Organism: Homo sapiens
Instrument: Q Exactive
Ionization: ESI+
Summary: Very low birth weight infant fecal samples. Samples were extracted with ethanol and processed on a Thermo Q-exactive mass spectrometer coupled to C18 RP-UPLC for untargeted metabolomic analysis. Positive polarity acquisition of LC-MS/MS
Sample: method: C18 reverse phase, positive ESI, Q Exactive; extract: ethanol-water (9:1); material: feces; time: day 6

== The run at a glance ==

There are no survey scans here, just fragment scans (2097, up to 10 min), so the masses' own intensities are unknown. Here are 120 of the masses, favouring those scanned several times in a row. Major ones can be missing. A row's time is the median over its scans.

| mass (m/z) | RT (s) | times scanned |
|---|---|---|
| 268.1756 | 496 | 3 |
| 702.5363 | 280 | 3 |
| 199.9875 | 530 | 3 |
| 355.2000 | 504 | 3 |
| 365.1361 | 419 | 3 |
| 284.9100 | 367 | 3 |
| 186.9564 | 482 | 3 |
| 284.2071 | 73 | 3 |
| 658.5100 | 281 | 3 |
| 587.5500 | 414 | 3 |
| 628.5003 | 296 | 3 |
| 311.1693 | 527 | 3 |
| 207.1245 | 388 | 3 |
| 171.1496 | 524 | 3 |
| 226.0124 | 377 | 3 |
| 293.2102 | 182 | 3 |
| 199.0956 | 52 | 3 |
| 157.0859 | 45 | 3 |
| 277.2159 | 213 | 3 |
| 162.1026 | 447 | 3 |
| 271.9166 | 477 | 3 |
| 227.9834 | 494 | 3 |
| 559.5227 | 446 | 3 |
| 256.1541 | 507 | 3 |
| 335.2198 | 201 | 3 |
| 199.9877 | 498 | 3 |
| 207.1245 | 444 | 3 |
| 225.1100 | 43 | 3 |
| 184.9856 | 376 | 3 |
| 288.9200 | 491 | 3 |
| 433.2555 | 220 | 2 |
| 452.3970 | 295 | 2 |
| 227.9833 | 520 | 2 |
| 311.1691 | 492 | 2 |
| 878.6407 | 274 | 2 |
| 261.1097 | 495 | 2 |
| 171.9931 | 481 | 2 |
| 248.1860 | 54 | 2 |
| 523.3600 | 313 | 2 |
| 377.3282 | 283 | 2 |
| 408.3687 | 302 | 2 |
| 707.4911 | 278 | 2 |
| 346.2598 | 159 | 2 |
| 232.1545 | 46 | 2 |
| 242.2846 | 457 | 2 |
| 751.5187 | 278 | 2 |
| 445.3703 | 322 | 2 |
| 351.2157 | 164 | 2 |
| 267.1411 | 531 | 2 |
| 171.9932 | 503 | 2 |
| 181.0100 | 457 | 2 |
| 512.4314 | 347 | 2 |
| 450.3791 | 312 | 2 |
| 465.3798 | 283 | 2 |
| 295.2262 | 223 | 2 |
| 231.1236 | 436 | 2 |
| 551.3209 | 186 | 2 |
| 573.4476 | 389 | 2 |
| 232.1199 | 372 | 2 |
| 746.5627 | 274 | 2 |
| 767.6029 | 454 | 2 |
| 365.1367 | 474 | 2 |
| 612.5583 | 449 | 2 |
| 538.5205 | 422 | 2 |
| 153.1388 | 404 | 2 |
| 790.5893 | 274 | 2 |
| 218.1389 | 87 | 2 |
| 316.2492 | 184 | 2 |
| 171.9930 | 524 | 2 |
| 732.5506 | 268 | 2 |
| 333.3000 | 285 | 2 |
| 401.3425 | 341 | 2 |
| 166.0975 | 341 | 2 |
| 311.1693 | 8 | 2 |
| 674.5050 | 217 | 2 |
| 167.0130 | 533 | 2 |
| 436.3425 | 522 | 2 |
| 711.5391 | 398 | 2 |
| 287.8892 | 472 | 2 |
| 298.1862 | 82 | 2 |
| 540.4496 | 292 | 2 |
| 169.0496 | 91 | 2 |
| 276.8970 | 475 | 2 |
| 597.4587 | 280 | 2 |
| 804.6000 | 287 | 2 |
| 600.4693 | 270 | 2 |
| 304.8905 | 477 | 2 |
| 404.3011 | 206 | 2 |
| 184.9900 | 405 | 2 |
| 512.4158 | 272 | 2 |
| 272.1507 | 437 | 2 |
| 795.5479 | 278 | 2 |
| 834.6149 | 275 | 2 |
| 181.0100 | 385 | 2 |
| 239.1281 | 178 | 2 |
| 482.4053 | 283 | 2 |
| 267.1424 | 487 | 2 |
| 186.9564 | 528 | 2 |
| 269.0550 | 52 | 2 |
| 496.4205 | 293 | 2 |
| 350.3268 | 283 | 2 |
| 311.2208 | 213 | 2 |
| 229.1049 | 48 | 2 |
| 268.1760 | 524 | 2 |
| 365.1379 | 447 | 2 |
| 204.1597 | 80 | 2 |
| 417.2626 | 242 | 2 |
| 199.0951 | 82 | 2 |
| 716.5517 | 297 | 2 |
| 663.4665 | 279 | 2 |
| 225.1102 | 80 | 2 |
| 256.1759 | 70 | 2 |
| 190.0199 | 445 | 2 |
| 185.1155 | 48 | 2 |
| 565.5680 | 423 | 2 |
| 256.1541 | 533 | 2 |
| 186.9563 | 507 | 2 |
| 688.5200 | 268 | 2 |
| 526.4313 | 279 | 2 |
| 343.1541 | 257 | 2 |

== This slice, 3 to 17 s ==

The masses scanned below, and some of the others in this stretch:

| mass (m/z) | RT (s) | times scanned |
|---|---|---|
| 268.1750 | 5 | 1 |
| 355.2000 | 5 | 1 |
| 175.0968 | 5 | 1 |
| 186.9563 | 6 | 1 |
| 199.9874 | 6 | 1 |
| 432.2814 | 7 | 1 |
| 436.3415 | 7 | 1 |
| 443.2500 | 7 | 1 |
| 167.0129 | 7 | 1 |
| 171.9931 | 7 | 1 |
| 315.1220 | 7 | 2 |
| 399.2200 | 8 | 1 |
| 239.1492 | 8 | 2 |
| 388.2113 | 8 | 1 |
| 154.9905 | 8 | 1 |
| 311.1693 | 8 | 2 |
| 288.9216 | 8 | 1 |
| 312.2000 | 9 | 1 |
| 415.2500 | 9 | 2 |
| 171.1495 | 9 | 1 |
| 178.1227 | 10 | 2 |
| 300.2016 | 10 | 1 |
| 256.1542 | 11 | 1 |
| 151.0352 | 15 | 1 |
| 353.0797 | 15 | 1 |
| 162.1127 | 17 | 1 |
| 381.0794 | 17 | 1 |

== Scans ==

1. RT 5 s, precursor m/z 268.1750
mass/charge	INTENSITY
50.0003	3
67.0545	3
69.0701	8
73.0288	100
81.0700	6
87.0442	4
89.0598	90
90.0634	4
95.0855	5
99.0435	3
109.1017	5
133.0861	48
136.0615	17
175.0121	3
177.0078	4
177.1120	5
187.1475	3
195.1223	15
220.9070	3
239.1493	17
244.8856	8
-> Composition C11H26NO6+; not identified further.
Assigned peaks:
m/z 69.0701 C5H9+
m/z 73.0288 C3H5O2+
m/z 81.0700 C6H9+
m/z 87.0442 C4H7O2+
m/z 89.0598 C4H9O2+
m/z 95.0855 C7H11+
m/z 109.1017 C8H13+
m/z 177.1120 C8H17O4+ loss of C3H9NO2
m/z 195.1223 C8H19O5+ loss of C3H7NO
m/z 239.1493 C10H23O6+ loss of CH3N
Ranked candidates for C11H22O6 [M+NH4]+:
3-[2-[2-[2-(2-hydroxyethoxy)ethoxy]ethoxy]ethoxy]propanal, O=CCCOCCOCCOCCOCCO: 25%
CCOCCOCCOCCOCCOC=O (in silico): 6%
2-[2-[2-[2-(oxiran-2-ylmethoxy)ethoxy]ethoxy]ethoxy]ethanol, OCCOCCOCCOCCOCC1CO1: 3%
other: 66%

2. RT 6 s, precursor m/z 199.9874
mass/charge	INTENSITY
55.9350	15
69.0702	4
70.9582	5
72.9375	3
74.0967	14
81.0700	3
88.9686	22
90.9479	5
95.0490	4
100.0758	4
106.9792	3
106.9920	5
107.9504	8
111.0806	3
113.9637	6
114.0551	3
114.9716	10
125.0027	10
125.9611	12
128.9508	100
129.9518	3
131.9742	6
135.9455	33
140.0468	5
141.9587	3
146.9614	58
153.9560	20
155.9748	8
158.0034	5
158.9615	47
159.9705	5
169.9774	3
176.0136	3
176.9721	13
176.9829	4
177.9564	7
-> Reads as inorganic or metal-containing ion.

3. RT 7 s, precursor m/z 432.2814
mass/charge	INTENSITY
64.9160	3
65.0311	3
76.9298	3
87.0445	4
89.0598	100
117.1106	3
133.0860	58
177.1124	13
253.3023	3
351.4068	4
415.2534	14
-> [M+NH4]+ of C18H38O10, probably Nonaethylene glycol, OCCOCCOCCOCCOCCOCCOCCOCCOCCO. Class: Organooxygen compounds.
Assigned peaks:
m/z 87.0445 C4H7O2+
m/z 89.0598 C4H9O2+
m/z 177.1124 C8H17O4+
m/z 415.2534 C18H39O10+ loss of NH3
Ranked candidates for C18H38O10 [M+NH4]+:
Nonaethylene glycol, OCCOCCOCCOCCOCCOCCOCCOCCOCCO: 87%
other: 13%

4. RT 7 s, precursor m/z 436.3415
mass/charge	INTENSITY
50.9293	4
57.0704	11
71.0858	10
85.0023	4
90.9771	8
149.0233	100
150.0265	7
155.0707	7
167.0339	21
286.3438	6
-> Likely formula C26H42O4 ([M+NH4]+, ion C26H46NO4+). Class: Benzene and substituted derivatives.
Assigned peaks:
m/z 57.0704 C4H9+
m/z 71.0858 C5H11+
m/z 149.0233 C8H5O3+
m/z 155.0707 C8H11O3+
m/z 167.0339 C8H7O4+
Ranked candidates for C26H42O4 [M+NH4]+:
Dinonyl phthalate, CCCCCCCCCOC(=O)c1ccccc1C(=O)OCCCCCCCCC: 11%
Octyl decyl phthalate, CCCCCCCCCCOC(=O)c1ccccc1C(=O)OCCCCCCCC: 5%
1-O-heptyl 2-O-undecyl benzene-1,2-dicarboxylate, CCCCCCCCCCCOC(=O)c1ccccc1C(=O)OCCCCCCC: 4%
bis(2-ethylheptyl) benzene-1,2-dicarboxylate, CCCCCC(CC)COC(=O)c1ccccc1C(=O)OCC(CC)CCCCC: 3%
other: 77%

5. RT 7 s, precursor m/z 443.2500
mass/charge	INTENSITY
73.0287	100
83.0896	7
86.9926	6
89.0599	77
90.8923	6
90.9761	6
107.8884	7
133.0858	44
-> Likely formula C19H38O11 ([M+H]+, ion C19H39O11+).
Assigned peaks:
m/z 73.0287 C3H5O2+
m/z 89.0599 C4H9O2+
Ranked candidates for C19H38O11 [M+H]+:
O=COCCOCCOCCOCCOCCOCCOCCOCCOCCO (in silico): 17%
O=C(O)CCOCCOCCOCCOCCOCCOCCOCCOCCO: 5%
other: 78%

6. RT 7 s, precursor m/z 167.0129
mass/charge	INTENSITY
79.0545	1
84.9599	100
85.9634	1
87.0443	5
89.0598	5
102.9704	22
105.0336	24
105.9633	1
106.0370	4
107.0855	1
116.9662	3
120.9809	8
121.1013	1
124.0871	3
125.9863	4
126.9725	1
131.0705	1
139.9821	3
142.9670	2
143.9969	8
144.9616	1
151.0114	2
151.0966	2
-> Reads as inorganic or metal-containing ion.

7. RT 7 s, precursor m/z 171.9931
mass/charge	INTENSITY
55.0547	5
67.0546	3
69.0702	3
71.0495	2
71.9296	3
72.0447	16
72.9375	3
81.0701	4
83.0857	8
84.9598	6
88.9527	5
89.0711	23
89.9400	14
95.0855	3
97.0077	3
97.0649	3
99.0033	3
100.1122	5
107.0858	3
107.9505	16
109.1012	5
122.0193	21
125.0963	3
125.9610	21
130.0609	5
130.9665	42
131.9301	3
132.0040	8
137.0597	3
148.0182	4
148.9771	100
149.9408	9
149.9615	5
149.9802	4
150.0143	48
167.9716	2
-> Reads as inorganic or metal-containing ion.

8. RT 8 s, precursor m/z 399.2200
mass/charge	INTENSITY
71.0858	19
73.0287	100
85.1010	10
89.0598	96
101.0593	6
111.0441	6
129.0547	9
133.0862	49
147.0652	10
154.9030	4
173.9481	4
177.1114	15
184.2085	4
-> Likely formula C17H34O10 ([M+H]+, ion C17H35O10+).
Assigned peaks:
m/z 71.0858 C5H11+
m/z 73.0287 C3H5O2+
m/z 85.1010 C6H13+
m/z 89.0598 C4H9O2+
m/z 101.0593 C5H9O2+
m/z 111.0441 C6H7O2+
m/z 129.0547 C6H9O3+
m/z 147.0652 C6H11O4+
m/z 177.1114 C8H17O4+
Ranked candidates for C17H34O10 [M+H]+:
O=COCCOCCOCCOCCOCCOCCOCCOCCO (in silico): 17%
O=C(O)CCOCCOCCOCCOCCOCCOCCOCCO: 15%
other: 68%

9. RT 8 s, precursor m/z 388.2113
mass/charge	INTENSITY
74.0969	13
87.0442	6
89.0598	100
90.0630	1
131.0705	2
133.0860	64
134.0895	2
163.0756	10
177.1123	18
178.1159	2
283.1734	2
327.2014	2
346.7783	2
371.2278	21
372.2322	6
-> Ion formula probably C22H30NO5+.
Assigned peaks:
m/z 74.0969 C4H12N+
m/z 87.0442 C4H7O2+
m/z 163.0756 C10H11O2+

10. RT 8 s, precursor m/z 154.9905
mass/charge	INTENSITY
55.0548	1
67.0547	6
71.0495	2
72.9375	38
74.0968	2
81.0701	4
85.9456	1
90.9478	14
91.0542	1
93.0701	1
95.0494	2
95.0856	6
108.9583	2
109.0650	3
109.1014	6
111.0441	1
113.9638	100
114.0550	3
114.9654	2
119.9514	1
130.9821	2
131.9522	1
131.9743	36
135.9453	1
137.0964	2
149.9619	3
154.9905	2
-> Reads as inorganic or metal-containing ion.

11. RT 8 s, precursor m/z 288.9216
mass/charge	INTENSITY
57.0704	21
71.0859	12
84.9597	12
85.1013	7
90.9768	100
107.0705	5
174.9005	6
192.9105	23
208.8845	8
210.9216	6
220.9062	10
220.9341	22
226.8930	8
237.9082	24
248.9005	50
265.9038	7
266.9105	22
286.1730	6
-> Reads as inorganic or metal-containing ion.

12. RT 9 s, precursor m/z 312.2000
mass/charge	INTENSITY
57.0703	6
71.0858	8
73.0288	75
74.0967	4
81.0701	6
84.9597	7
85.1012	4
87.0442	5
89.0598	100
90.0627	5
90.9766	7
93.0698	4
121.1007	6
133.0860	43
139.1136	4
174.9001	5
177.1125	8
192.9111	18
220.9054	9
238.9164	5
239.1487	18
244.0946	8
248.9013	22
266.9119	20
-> Likely formula C13H26O7 ([M+NH4]+, ion C13H30NO7+).
Assigned peaks:
m/z 57.0703 C4H9+
m/z 71.0858 C5H11+
m/z 73.0288 C3H5O2+
m/z 81.0701 C6H9+
m/z 87.0442 C4H7O2+
m/z 89.0598 C4H9O2+
m/z 93.0698 C7H9+
m/z 121.1007 C9H13+
m/z 177.1125 C8H17O4+
m/z 239.1487 C10H23O6+ loss of C3H7NO
Ranked candidates for C13H26O7 [M+NH4]+:
O=CCCOCCOCCOCCOCCOCCO (in silico): 17%
OCCOCCOCCOCCOCCOCC1CO1: 6%
other: 77%

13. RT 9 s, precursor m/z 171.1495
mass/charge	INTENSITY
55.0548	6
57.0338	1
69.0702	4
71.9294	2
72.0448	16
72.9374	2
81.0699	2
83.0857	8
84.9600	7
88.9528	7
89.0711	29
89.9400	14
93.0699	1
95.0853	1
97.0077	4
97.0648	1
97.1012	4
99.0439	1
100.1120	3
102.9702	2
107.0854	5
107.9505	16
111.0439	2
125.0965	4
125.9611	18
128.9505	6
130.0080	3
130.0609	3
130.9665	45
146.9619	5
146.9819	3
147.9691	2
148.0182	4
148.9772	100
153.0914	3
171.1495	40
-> Ion formula probably C9H19N2O+. Some main peaks are unassigned, so the spectrum may be mixed.

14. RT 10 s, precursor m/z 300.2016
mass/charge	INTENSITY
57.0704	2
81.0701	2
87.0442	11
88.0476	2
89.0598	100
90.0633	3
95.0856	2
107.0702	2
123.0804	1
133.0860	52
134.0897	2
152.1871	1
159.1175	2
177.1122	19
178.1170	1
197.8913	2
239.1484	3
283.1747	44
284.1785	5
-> Best structure, with high confidence: Hexaethylene glycol, OCCOCCOCCOCCOCCOCCO (C12H26O7, [M+NH4]+). Class: Organooxygen compounds.
Assigned peaks:
m/z 87.0442 C4H7O2+
m/z 89.0598 C4H9O2+
m/z 283.1747 C12H27O7+ loss of NH3
Ranked candidates for C12H26O7 [M+NH4]+:
Hexaethylene glycol, OCCOCCOCCOCCOCCOCCO: 93%
other: 7%

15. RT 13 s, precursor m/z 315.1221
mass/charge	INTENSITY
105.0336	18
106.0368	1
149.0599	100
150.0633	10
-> [M+H]+ of C18H18O5, probably Diethylene glycol dibenzoate, O=C(OCCOCCOC(=O)c1ccccc1)c1ccccc1.
Assigned peaks:
m/z 105.0336 C7H5O+ benzoyl
m/z 149.0599 C9H9O2+
Ranked candidates for C18H18O5 [M+H]+:
Diethylene glycol dibenzoate, O=C(OCCOCCOC(=O)c1ccccc1)c1ccccc1: 84%
other: 16%

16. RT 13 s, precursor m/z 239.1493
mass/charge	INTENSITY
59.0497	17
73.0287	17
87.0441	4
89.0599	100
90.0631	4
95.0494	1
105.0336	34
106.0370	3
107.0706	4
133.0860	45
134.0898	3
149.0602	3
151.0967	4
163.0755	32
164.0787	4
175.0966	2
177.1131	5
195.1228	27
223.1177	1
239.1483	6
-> Composition C10H23O6+; not identified further. Class: Organooxygen compounds. May be an in-source fragment.
Assigned peaks:
m/z 59.0497 C3H7O+
m/z 73.0287 C3H5O2+
m/z 89.0599 C4H9O2+
m/z 105.0336 C7H5O+
m/z 107.0706 C4H11O3+
m/z 151.0967 C6H15O4+ loss of C4H8O2
m/z 177.1131 C8H17O4+ loss of C2H6O2
m/z 195.1228 C8H19O5+ loss of C2H4O
m/z 239.1483 C10H23O6+ (precursor)

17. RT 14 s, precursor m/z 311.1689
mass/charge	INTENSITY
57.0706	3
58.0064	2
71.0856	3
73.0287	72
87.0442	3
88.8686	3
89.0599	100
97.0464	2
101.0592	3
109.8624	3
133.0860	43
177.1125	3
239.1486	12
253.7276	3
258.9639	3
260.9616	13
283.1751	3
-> Tentatively O=COCCOCCOCCOCCOCCOCCO or a related isomer (C13H26O8, [M+H]+). Class: Carboxylic acids and derivatives.
Assigned peaks:
m/z 73.0287 C3H5O2+
m/z 89.0599 C4H9O2+
m/z 239.1486 C10H23O6+ loss of C3H4O2
Ranked candidates for C13H26O8 [M+H]+:
O=COCCOCCOCCOCCOCCOCCO: 41%
O=C(O)CCOCCOCCOCCOCCOCCO: 3%
other: 56%

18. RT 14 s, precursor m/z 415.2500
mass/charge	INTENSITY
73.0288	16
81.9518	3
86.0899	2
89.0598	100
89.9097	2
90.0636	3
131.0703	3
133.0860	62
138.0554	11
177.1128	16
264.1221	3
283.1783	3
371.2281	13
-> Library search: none. No confident formula. Small ions: 138.0554 C7H8NO2+, 89.0598 C4H9O2+, 73.0288 C3H5O2+.

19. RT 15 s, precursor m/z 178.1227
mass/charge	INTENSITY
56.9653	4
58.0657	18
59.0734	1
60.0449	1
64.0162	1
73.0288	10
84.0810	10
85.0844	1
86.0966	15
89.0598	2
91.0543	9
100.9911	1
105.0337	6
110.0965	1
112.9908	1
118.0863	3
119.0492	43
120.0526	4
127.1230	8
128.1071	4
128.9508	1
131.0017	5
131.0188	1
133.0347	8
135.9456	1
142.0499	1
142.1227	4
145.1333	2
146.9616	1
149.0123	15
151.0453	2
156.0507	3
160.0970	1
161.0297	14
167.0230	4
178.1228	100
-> Likely formula C11H15NO ([M+H]+, ion C11H16NO+).
Assigned peaks:
m/z 58.0657 C3H8N+
m/z 84.0810 C5H10N+ loss of C6H6O
m/z 86.0966 C5H12N+ loss of C6H4O
m/z 91.0543 C7H7+ loss of C4H9NO
m/z 105.0337 C7H5O+ loss of C4H11N
m/z 119.0492 C8H7O+ loss of C3H9N
m/z 128.1071 C7H14NO+ loss of C4H2
m/z 178.1228 C11H16NO+ (precursor)

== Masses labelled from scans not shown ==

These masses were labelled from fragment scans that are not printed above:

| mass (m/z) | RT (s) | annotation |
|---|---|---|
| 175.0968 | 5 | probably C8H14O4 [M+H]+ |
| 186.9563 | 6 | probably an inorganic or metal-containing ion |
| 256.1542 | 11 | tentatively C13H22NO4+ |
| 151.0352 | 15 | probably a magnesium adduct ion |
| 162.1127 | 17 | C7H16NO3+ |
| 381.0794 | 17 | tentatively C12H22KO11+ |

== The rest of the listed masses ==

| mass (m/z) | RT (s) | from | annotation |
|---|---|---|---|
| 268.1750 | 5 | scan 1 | C11H26NO6+ |
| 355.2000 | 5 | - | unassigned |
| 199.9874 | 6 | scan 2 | probably an inorganic or metal-containing ion |
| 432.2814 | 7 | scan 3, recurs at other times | likely Nonaethylene glycol, C18H38O10 [M+NH4]+, usually a lab contaminant (perhaps background, or a peak's tail) |
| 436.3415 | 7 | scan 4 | probably C26H42O4 [M+NH4]+ |
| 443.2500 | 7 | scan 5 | probably C19H38O11 [M+H]+ |
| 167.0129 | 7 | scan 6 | probably an inorganic or metal-containing ion |
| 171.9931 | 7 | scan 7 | probably an inorganic or metal-containing ion |
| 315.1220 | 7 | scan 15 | likely Diethylene glycol dibenzoate, C18H18O5 [M+H]+, usually a lab contaminant |
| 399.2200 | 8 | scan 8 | probably C17H34O10 [M+H]+ |
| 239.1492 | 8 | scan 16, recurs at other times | C10H23O6+ (perhaps background, or a peak's tail) |
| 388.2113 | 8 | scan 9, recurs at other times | tentatively C22H30NO5+ (perhaps background, or a peak's tail) |
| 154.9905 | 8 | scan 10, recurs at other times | probably an inorganic or metal-containing ion (perhaps background, or a peak's tail) |
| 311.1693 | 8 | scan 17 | tentatively O=COCCOCCOCCOCCOCCOCCO or an isomer, C13H26O8 [M+H]+, usually a lab contaminant |
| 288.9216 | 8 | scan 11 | probably an inorganic or metal-containing ion |
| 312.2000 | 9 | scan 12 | probably C13H26O7 [M+NH4]+ |
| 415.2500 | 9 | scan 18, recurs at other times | unassigned (perhaps background, or a peak's tail) |
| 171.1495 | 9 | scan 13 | tentatively C9H19N2O+ (the spectrum may be mixed) |
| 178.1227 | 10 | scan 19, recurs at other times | probably C11H15NO [M+H]+ (perhaps background, or a peak's tail) |
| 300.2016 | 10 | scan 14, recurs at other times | Hexaethylene glycol, C12H26O7 [M+NH4]+, usually a lab contaminant (perhaps background, or a peak's tail) |
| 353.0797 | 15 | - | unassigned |